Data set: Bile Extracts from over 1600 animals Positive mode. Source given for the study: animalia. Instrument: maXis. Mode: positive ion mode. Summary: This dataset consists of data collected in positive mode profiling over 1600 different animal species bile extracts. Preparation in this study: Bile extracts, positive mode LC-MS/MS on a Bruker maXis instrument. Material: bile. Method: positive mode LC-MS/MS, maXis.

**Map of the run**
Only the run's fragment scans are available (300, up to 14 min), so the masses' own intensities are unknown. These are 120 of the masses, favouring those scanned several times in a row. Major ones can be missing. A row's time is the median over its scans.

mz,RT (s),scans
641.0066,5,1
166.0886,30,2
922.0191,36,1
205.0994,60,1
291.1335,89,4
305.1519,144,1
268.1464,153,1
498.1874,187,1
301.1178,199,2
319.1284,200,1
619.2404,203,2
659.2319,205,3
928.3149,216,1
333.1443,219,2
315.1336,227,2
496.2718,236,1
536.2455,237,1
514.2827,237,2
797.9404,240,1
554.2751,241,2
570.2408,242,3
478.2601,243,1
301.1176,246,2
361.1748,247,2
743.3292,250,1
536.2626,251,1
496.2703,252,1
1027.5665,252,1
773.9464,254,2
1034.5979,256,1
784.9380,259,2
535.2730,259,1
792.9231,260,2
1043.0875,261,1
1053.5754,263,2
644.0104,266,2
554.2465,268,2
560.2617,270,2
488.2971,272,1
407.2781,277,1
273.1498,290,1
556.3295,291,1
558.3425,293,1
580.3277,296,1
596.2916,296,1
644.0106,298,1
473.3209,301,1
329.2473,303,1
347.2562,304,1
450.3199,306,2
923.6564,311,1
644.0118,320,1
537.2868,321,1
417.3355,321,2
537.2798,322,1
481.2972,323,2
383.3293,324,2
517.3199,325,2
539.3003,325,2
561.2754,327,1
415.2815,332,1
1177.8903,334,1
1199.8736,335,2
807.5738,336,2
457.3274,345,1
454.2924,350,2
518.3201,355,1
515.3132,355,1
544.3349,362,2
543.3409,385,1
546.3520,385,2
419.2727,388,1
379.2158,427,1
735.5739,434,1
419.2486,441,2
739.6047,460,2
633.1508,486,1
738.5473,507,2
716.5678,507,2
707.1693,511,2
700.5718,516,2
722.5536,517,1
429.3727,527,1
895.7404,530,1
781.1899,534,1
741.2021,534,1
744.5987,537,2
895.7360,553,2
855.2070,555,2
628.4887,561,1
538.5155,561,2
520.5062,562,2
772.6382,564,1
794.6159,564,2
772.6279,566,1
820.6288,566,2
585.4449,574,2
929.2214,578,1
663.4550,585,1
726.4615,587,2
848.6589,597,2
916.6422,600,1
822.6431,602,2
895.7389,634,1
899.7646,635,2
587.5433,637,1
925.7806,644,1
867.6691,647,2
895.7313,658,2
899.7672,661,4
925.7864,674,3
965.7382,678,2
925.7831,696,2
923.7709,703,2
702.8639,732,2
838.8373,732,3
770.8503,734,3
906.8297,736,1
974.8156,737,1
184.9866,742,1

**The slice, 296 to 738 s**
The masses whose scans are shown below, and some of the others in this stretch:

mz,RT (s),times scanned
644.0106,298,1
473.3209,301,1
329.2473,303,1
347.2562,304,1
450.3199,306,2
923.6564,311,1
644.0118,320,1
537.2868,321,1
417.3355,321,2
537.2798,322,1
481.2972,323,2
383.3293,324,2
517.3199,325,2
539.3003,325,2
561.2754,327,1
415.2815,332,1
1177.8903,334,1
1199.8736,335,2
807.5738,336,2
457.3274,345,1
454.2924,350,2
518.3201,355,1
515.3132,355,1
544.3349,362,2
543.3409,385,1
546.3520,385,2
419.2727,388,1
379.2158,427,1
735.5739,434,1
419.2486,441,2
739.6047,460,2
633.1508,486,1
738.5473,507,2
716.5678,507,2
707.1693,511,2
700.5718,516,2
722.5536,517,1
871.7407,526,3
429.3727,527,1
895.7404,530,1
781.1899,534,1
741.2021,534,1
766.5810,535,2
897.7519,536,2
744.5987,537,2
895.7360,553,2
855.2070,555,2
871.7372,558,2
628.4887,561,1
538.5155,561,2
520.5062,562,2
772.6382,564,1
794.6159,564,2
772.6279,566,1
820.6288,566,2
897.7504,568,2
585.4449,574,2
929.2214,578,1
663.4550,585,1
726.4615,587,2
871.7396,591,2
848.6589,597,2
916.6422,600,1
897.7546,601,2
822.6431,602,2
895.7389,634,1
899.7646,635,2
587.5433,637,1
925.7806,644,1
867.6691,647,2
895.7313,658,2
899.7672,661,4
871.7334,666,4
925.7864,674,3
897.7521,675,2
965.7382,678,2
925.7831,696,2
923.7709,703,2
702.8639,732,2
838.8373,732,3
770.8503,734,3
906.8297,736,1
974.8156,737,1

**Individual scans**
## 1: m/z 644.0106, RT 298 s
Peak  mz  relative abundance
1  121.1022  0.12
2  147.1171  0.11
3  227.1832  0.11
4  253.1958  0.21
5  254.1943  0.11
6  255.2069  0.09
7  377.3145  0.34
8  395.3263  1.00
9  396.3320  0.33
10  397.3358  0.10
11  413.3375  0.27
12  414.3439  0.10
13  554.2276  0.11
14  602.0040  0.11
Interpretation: Mass differences fit C2H2O to 602.0040. Low-mass fragments fit 147.1171 C11H15+, 121.1022 C9H13+.

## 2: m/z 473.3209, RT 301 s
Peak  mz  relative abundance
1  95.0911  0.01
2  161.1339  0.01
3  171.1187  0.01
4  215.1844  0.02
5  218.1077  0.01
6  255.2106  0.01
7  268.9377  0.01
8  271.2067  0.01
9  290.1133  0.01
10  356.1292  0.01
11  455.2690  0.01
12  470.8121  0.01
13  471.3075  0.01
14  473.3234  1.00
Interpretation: Tentative composition C27H46NaO5+. This scan alone may not settle the call.

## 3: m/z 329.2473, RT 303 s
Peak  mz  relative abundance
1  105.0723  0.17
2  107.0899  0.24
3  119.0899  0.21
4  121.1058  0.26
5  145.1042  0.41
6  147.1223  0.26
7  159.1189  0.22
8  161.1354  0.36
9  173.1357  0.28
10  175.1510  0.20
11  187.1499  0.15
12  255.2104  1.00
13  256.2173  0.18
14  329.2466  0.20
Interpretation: Composition C22H33O2+; not identified further. Much of the strong signal is not assigned to this ion.

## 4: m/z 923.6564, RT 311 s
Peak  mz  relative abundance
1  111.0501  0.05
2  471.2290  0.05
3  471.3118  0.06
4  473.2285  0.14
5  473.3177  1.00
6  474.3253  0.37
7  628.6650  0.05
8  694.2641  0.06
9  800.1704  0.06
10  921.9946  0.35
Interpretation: Composition C54H92NaO10+; not identified further. (p = 1.00). Class: Steroids and steroid derivatives.
Ranked candidates for C27H46O5 [2M+Na]+:
trihydroxycholestanoic acid, CC(CCCC(C)C1CCC2C3C(O)CC4CC(O)CCC4(C)C3CC(O)C12C)C(=O)O (0.07)
1beta,3alpha,7alpha-trihydroxy-5beta-cholestan-26-oic acid, CC(CCCC(C)C1CCC2C3C(O)CC4CC(O)CC(O)C4(C)C3CCC12C)C(=O)O (0.04)
CCC1C(O)C2C(CC(O)C3(C)C(C(C)CC(C)C(=O)O)CCC23)C2(C)CCC(O)CC12 (0.04)
CCCOC(=O)CCC(C)C1CCC2C3C(O)CC4CC(O)CCC4(C)C3CC(O)C12C (0.03)
not listed (0.82)

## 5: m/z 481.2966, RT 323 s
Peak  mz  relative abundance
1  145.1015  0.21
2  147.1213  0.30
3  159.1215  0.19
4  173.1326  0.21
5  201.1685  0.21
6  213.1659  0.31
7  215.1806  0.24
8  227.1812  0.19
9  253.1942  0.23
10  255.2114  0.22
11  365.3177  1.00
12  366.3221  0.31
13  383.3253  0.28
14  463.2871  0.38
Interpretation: Level 3: related to the [M+H-2H2O]+ ion of a known compound, CC(CCCC(C)(O)COS(=O)(=O)O)C1CCC2C3C(O)CC4CC(O)CCC4(C)C3CC(O)C12C, with -O (-15.9949 Da). That gives C27H45O5S+. The scaffold is a hypothesis.
Assigned peaks:
463.2871 C27H43O4S+
253.1942 C19H25+
213.1659 C13H25S+
201.1685 C12H25S+
173.1326 C13H17+
159.1215 C9H19S+
147.1213 C8H19S+
145.1015 C11H13+

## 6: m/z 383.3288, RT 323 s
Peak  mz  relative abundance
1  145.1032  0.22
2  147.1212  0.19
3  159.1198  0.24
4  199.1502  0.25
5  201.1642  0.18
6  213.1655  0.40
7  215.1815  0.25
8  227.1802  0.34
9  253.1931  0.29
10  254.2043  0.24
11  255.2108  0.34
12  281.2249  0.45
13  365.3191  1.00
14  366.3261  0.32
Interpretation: Composition C27H43O+; not identified further. (p = 1.00). Class: Steroids and steroid derivatives.
Assigned peaks:
365.3191 C27H41+
281.2249 C21H29+
255.2108 C19H27+
253.1931 C19H25+
227.1802 C17H23+
213.1655 C16H21+
201.1642 C15H21+

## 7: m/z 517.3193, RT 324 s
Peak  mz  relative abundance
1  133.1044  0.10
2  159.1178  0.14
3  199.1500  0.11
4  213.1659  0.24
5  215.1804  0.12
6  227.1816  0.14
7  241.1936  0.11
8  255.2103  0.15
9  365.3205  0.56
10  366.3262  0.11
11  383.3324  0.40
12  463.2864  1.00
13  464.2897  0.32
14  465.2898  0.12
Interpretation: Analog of 5beta-Cholestane-3alpha,7alpha,12alpha,26-tetrol (CC(CO)CCCC(C)C1CCC2C3C(O)CC4CC(O)CCC4(C)C3CC(O)C12C); mass difference +79.9568, +O3S. Ion C27H49O7S+, neutral C27H48O7S. The link is tentative.
Assigned peaks:
463.2864 C27H43O4S+
383.3324 C24H47OS+
365.3205 C24H45S+
255.2103 C19H27+
241.1936 C18H25+
227.1816 C14H27S+
213.1659 C13H25S+
199.1500 C12H23S+
159.1178 C12H15+
133.1044 C7H17S+

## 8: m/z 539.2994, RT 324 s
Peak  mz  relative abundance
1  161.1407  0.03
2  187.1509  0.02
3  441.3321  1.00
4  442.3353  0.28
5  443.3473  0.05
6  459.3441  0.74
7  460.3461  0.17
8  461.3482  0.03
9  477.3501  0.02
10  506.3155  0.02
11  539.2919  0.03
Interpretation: Likely formula C27H48O7S ([M+Na]+, ion C27H48NaO7S+). (p = 0.97). Class: Steroids and steroid derivatives.
Assigned peaks:
459.3441 C27H48NaO4+
443.3473 C27H48NaO3+
441.3321 C27H46NaO3+

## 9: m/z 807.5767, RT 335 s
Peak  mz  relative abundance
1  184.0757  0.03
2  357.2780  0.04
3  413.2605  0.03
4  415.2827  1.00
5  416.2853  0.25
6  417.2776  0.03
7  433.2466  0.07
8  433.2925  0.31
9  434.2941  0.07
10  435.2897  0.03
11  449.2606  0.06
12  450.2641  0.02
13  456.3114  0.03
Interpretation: Composition C48H80NaO8+; not identified further. (p = 1.00) Class: Steroids and steroid derivatives.

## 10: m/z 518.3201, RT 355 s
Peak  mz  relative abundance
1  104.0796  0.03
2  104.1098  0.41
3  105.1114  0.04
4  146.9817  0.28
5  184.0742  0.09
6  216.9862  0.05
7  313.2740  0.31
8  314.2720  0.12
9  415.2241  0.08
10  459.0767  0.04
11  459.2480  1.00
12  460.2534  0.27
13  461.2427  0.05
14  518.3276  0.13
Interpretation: [M+Na]+ of LPC 16:0, C24H50NO7P. (p = 0.93).
Assigned peaks:
459.2480 C21H41NaO7P+
313.2740 C19H37O3+
146.9817 C2H5NaO4P+

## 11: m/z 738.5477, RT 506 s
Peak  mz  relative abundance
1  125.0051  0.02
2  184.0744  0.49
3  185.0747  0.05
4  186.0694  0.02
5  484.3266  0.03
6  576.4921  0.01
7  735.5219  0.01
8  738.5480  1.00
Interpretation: A weak lead: PC O-34:5, C42H76NO7P, [M+H]+. This scan alone may not settle the call. (p = 0.68)

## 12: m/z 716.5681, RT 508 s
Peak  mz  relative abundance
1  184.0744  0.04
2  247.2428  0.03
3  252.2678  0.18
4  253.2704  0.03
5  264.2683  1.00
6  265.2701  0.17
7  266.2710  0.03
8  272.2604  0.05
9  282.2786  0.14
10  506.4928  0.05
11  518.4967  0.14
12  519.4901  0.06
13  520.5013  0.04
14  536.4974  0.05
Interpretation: Likely the lipid HexCer 34:1;O3 (C40H77NO9, [M+H]+). (p = 0.71).
Assigned peaks:
519.4901 C38H63+
518.4967 C34H64NO2+
506.4928 C33H64NO2+
282.2786 C18H36NO+
272.2604 C16H34NO2+
264.2683 C18H34N+
252.2678 C17H34N+

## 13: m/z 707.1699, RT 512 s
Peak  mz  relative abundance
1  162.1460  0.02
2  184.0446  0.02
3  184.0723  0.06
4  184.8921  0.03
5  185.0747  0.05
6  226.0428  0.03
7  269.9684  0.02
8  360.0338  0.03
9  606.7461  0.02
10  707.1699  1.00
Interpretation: Likely siloxane background ion. This scan alone may not settle the call. (p = 0.93)

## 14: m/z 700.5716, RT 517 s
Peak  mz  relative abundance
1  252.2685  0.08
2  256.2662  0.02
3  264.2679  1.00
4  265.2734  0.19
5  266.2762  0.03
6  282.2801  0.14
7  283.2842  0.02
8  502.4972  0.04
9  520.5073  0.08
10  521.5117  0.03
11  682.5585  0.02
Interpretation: [M+H]+ of HexCer 18:1;O2/16:0, C40H77NO8 (rule-based lipid annotation).
Assigned peaks:
520.5073 C34H66NO2+
282.2801 C18H36NO+
264.2679 C18H34N+
252.2685 C17H34N+

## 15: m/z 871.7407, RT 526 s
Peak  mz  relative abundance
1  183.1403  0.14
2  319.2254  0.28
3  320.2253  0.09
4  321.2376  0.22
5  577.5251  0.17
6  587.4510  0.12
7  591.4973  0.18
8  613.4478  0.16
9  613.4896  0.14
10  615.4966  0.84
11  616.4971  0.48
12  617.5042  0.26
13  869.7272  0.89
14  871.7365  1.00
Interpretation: No annotation.

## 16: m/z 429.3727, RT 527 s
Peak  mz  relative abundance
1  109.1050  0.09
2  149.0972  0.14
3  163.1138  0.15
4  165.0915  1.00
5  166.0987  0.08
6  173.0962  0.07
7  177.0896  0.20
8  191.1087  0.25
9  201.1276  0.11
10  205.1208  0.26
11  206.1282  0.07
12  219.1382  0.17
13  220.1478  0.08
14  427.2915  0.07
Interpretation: Composition C29H49O2+; not identified further. (p = 0.98). Class: Prenol lipids.
Assigned peaks:
219.1382 C14H19O2+
205.1208 C13H17O2+
201.1276 C14H17O+
177.0896 C11H13O2+
173.0962 C12H13O+
165.0915 C10H13O2+
149.0972 C10H13O+
Ranked candidates for C29H48O2 [M+H]+:
Cc1c(C)c2c(c(C)c1O)CCC(C)(C=CCC(C)CCCC(C)CCCC(C)C)O2 (0.26)
not listed (0.74)

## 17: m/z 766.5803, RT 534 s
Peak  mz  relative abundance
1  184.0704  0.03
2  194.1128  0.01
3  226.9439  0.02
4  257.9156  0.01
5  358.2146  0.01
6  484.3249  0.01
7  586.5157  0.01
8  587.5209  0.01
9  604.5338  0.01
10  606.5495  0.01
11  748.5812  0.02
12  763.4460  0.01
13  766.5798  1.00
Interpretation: Tentative composition C44H81NO7P+. This scan alone may not settle the call.

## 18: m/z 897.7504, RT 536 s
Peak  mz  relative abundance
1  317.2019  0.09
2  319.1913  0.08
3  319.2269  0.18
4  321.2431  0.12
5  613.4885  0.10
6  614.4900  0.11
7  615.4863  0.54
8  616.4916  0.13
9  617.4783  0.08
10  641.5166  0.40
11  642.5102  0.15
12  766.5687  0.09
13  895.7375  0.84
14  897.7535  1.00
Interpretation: Tentative composition C55H102NaO7+. This scan alone may not settle the call.

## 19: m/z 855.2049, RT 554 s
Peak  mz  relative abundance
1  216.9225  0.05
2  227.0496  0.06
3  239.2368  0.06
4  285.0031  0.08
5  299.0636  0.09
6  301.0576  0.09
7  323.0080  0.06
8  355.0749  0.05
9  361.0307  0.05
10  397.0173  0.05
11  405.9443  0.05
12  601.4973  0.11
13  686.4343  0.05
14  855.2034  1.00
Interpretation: Tentative composition C42H40NaO18+. This scan alone may not settle the call.

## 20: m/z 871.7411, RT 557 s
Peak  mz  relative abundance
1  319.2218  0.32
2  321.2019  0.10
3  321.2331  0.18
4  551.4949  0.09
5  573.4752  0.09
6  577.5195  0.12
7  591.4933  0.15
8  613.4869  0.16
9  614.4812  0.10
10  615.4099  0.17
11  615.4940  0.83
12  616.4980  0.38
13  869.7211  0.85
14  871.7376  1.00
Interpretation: Tentative composition C53H100NaO7+. This scan alone may not settle the call. (p = 0.76).
Assigned peaks:
871.7376 C53H100NaO7+ precursor
615.4940 C37H68NaO5+
573.4752 C33H65O7+
551.4949 C33H68NaO4+
321.2019 C17H30NaO4+
319.2218 C18H32NaO3+

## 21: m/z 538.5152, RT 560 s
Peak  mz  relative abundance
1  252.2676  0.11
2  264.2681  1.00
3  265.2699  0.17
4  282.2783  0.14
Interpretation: ceramide; Cer 18:1;O2/16:0; C34H67NO3; [M+H]+. Double-bond positions are not determined.
Assigned peaks:
282.2783 C18H36NO+
264.2681 C18H34N+
252.2676 C17H34N+

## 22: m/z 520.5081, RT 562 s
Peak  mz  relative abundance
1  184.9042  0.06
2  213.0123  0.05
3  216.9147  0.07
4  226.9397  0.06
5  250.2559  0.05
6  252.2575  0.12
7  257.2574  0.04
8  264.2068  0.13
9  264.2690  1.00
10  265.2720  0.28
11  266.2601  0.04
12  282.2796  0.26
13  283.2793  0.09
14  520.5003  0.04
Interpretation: Appears at about the same time as scan 21, and together they fit one molecule, C34H67NO3, as [M+H]+ there and [M+H-H2O]+ here. Lipid: Cer 18:1;O2/16:0 (C34H67NO3, [M+H-H2O]+).
Assigned peaks:
282.2796 C18H36NO+
264.2690 C18H34N+

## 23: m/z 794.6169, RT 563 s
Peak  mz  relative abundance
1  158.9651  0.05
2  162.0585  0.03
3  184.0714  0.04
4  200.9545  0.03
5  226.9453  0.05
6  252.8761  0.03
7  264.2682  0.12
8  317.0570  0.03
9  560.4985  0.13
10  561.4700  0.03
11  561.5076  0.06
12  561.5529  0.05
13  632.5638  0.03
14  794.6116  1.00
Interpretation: Likely the lipid HexCer 38:1;O3 (C44H85NO9, [M+Na]+). Another ion of the same compound would help confirm this. (p = 0.83).
Assigned peaks:
794.6116 C44H85NNaO9+ precursor
561.5529 C36H74NaO2+
561.5076 C33H69O6+
561.4700 C32H65O7+

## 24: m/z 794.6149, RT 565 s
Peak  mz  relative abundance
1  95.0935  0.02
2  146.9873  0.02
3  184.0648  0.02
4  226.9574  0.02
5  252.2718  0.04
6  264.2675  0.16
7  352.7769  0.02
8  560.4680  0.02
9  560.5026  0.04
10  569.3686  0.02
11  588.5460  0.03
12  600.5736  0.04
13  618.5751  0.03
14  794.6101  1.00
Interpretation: [M+Na]+ of HexCer 38:1;O3, C44H85NO9. Another ion of the same compound would help confirm this. (p = 0.91).
Assigned peaks:
794.6101 C44H85NNaO9+ precursor
618.5751 C38H77NNaO3+
588.5460 C42H70N+
569.3686 C29H54NaO9+
560.4680 C33H63NNaO4+

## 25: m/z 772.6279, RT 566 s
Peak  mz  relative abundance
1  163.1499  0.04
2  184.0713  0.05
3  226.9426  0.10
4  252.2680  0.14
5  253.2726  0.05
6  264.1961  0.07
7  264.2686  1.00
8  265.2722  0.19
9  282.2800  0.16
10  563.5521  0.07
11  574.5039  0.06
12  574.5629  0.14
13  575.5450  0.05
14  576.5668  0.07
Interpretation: Appears at about the same time as scan 23, and the two masses fit one molecule, C44H85NO9, as [M+Na]+ there and [M+H]+ here. So this ion is probably C44H86NO9+.
Assigned peaks:
576.5668 C38H74NO2+
574.5039 C33H68NO6+
563.5521 C41H71+
282.2800 C18H36NO+
264.2686 C18H34N+
264.1961 C16H26NO2+
252.2680 C17H34N+

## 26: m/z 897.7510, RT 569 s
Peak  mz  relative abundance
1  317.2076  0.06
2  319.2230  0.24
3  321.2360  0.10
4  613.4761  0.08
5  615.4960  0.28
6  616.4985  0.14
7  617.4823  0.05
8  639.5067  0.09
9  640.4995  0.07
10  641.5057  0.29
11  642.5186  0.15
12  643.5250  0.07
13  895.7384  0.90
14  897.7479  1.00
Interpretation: Tentative composition C55H102NaO7+. This scan alone may not settle the call. (p = 0.79).
Assigned peaks:
897.7479 C55H102NaO7+ precursor
641.5057 C39H70NaO5+
617.4823 C38H65O6+
613.4761 C37H66NaO5+
319.2230 C18H32NaO3+

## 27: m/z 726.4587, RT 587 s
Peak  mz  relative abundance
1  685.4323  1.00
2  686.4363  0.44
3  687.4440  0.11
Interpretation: Tentative formulas, best first: C35H68NO14+ 0.39.

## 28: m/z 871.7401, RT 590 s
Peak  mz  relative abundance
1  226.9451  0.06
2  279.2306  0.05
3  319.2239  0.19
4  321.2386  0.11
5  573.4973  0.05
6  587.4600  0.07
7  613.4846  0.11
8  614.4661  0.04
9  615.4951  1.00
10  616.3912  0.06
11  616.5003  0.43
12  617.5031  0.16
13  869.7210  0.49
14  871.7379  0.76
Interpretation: Tentative composition C53H100NaO7+.
Assigned peaks:
871.7379 C53H100NaO7+ precursor
615.4951 C37H68NaO5+
613.4846 C37H66NaO5+
587.4600 C35H64NaO5+
321.2386 C18H34NaO3+

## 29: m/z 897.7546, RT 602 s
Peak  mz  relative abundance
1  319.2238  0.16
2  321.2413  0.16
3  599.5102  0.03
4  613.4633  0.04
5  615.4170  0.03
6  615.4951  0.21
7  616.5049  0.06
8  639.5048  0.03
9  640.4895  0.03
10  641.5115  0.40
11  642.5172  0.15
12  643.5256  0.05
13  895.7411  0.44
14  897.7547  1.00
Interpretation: Tentative composition C55H102NaO7+. (p = 0.81).
Assigned peaks:
897.7547 C55H102NaO7+ precursor
641.5115 C39H70NaO5+
615.4170 C35H60NaO7+

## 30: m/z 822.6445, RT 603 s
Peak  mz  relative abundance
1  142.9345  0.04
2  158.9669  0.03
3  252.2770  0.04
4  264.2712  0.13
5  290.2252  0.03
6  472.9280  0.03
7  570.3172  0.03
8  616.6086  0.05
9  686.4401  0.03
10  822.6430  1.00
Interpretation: Tentative composition C46H89NNaO9+. This scan alone may not settle the call.

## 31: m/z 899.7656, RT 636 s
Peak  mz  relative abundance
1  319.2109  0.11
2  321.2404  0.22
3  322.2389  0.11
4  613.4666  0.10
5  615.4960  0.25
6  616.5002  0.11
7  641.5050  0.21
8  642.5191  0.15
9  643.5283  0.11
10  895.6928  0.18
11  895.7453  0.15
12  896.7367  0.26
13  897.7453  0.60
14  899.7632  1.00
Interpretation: Tentative composition C55H102NaO7+. The selected precursor is its M+2 isotope peak. (p = 0.51)

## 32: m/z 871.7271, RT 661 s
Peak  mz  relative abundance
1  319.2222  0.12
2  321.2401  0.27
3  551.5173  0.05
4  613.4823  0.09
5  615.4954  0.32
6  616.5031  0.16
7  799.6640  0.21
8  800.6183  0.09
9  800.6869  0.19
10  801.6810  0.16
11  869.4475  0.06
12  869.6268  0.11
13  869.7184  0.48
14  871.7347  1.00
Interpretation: Tentative composition C53H100NaO7+. This scan alone may not settle the call.

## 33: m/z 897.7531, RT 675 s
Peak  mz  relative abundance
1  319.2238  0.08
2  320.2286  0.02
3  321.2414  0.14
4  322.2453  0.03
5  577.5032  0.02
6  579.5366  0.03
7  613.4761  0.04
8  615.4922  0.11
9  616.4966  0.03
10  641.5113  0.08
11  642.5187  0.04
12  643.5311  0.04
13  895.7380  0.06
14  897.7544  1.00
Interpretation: Tentative composition C55H102NaO7+.
Assigned peaks:
897.7544 C55H102NaO7+ precursor
641.5113 C39H70NaO5+
613.4761 C37H66NaO5+
577.5032 C33H69O7+

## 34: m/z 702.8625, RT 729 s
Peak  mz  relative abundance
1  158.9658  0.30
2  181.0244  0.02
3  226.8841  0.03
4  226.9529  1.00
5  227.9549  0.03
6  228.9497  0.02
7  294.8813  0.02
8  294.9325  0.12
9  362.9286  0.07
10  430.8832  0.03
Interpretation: Likely salt cluster ion. This scan alone may not settle the call. (p = 0.80)

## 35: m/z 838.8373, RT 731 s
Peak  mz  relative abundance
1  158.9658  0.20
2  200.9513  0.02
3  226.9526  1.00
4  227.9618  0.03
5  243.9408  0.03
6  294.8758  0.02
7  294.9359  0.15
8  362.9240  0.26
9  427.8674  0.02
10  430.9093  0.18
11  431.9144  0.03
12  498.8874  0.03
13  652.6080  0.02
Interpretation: Likely salt cluster ion. (p = 0.89)

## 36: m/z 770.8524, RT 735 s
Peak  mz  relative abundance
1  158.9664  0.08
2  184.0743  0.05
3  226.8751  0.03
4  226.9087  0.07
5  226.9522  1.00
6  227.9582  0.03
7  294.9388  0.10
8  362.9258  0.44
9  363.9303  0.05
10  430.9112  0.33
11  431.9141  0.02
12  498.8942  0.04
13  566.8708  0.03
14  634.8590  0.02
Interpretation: Likely salt cluster ion. This scan alone may not settle the call. (p = 0.88)

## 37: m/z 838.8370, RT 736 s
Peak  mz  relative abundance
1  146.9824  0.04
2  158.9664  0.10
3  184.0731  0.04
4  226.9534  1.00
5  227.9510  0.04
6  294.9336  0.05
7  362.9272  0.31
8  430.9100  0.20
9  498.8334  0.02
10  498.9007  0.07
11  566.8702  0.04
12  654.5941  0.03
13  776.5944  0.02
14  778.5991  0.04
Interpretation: Likely salt cluster ion. (p = 0.89)

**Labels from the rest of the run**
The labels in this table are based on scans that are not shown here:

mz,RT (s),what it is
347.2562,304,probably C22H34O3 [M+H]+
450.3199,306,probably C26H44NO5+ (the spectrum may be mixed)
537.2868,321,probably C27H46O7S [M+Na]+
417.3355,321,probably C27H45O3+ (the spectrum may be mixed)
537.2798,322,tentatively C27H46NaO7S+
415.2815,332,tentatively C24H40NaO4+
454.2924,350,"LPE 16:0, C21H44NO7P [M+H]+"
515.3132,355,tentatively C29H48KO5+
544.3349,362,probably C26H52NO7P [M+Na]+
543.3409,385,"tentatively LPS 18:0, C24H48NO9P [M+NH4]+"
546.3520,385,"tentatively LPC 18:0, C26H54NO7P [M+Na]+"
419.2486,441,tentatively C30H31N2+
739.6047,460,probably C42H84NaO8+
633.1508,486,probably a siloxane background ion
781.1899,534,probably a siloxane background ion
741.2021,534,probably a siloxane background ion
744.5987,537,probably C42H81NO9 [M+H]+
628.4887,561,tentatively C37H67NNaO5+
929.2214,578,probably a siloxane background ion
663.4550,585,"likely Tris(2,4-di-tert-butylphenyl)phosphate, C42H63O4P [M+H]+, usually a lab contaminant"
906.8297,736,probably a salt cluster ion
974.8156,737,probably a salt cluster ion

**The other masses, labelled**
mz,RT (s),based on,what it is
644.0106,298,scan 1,unlabelled
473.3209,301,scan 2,tentatively C27H46NaO5+
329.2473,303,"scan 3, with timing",probably [M+H-H2O]+ of the molecule that gives 347.2562 (C22H34O3)
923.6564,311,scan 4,C54H92NaO10+
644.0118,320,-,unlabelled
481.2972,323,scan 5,C27H45O5S+
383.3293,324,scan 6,C27H43O+
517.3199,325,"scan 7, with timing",probably [M+H]+ of the molecule that gives 539.3003 (C27H48O7S)
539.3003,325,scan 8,probably C27H48O7S [M+Na]+
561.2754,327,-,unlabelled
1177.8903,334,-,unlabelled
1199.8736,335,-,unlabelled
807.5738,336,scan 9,C48H80NaO8+
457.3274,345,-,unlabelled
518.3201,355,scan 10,"LPC 16:0, C24H50NO7P [M+Na]+"
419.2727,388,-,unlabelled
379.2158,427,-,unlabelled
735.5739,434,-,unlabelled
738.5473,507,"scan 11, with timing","tentatively PC O-34:5, C42H76NO7P [M+H]+, though it may just be [M+Na]+ of the molecule that gives 716.5678 (likely HexCer 34:1;O3)"
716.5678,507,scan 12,"likely HexCer 34:1;O3, C40H77NO9 [M+H]+"
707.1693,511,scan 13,probably a siloxane background ion
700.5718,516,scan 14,"HexCer 18:1;O2/16:0, C40H77NO8 [M+H]+"
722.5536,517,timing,probably [M+Na]+ of the molecule that gives 700.5718 (HexCer 18:1;O2/16:0)
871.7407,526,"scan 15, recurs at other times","unlabelled (perhaps background, or a peak's tail)"
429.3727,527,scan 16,C29H49O2+
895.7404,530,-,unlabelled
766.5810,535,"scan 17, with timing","tentatively C44H81NO7P+, though it may just be [M+Na]+ of the molecule that gives 744.5987 (C42H81NO9)"
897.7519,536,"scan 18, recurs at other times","tentatively C55H102NaO7+ (perhaps background, or a peak's tail)"
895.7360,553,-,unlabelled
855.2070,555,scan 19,tentatively C42H40NaO18+
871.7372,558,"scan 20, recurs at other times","tentatively C53H100NaO7+ (perhaps background, or a peak's tail)"
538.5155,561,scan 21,"Cer 18:1;O2/16:0, C34H67NO3 [M+H]+"
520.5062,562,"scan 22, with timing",probably [M+H-H2O]+ of the molecule that gives 538.5155 (Cer 18:1;O2/16:0)
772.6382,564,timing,probably [M+H]+ of the molecule that gives 794.6159 (likely HexCer 38:1;O3)
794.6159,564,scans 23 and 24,"likely HexCer 38:1;O3, C44H85NO9 [M+Na]+"
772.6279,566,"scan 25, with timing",probably [M+H]+ of the molecule that gives 794.6159 (likely HexCer 38:1;O3)
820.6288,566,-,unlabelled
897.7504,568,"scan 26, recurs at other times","tentatively C55H102NaO7+ (perhaps background, or a peak's tail)"
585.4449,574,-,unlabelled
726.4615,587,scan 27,unlabelled
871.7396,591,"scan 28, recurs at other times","tentatively C53H100NaO7+ (perhaps background, or a peak's tail)"
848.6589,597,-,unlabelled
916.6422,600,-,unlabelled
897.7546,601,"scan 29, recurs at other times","tentatively C55H102NaO7+ (perhaps background, or a peak's tail)"
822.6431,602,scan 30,tentatively C46H89NNaO9+
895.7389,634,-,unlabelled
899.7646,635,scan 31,perhaps an isotope peak of C55H102NaO7+
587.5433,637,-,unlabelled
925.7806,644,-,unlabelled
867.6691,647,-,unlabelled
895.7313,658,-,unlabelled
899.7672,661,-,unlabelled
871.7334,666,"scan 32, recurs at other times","tentatively C53H100NaO7+ (perhaps background, or a peak's tail)"
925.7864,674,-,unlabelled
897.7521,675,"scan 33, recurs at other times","tentatively C55H102NaO7+ (perhaps background, or a peak's tail)"
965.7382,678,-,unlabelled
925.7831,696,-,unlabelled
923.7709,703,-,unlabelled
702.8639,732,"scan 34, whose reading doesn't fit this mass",unlabelled
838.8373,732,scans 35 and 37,probably a salt cluster ion
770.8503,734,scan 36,probably a salt cluster ion

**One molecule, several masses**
- At 304 s, 2 masses probably come from one molecule, C22H34O3: 347.2562 [M+H]+ and 329.2473 [M+H-H2O]+.
- At 325 s, 2 masses probably come from one molecule, C27H48O7S: 539.3003 [M+Na]+ and 517.3199 [M+H]+.
- At 516 s, 2 masses probably come from one molecule, HexCer 18:1;O2/16:0 (C40H77NO8): 700.5718 [M+H]+ and 722.5536 [M+Na]+.
- At 561 s, 2 masses probably come from one molecule, Cer 18:1;O2/16:0 (C34H67NO3): 538.5155 [M+H]+ and 520.5062 [M+H-H2O]+.
- At 564 s, 3 masses probably come from one molecule, likely HexCer 38:1;O3 (C44H85NO9): 794.6159 [M+Na]+, 772.6279 [M+H]+ and 772.6382 [M+H]+.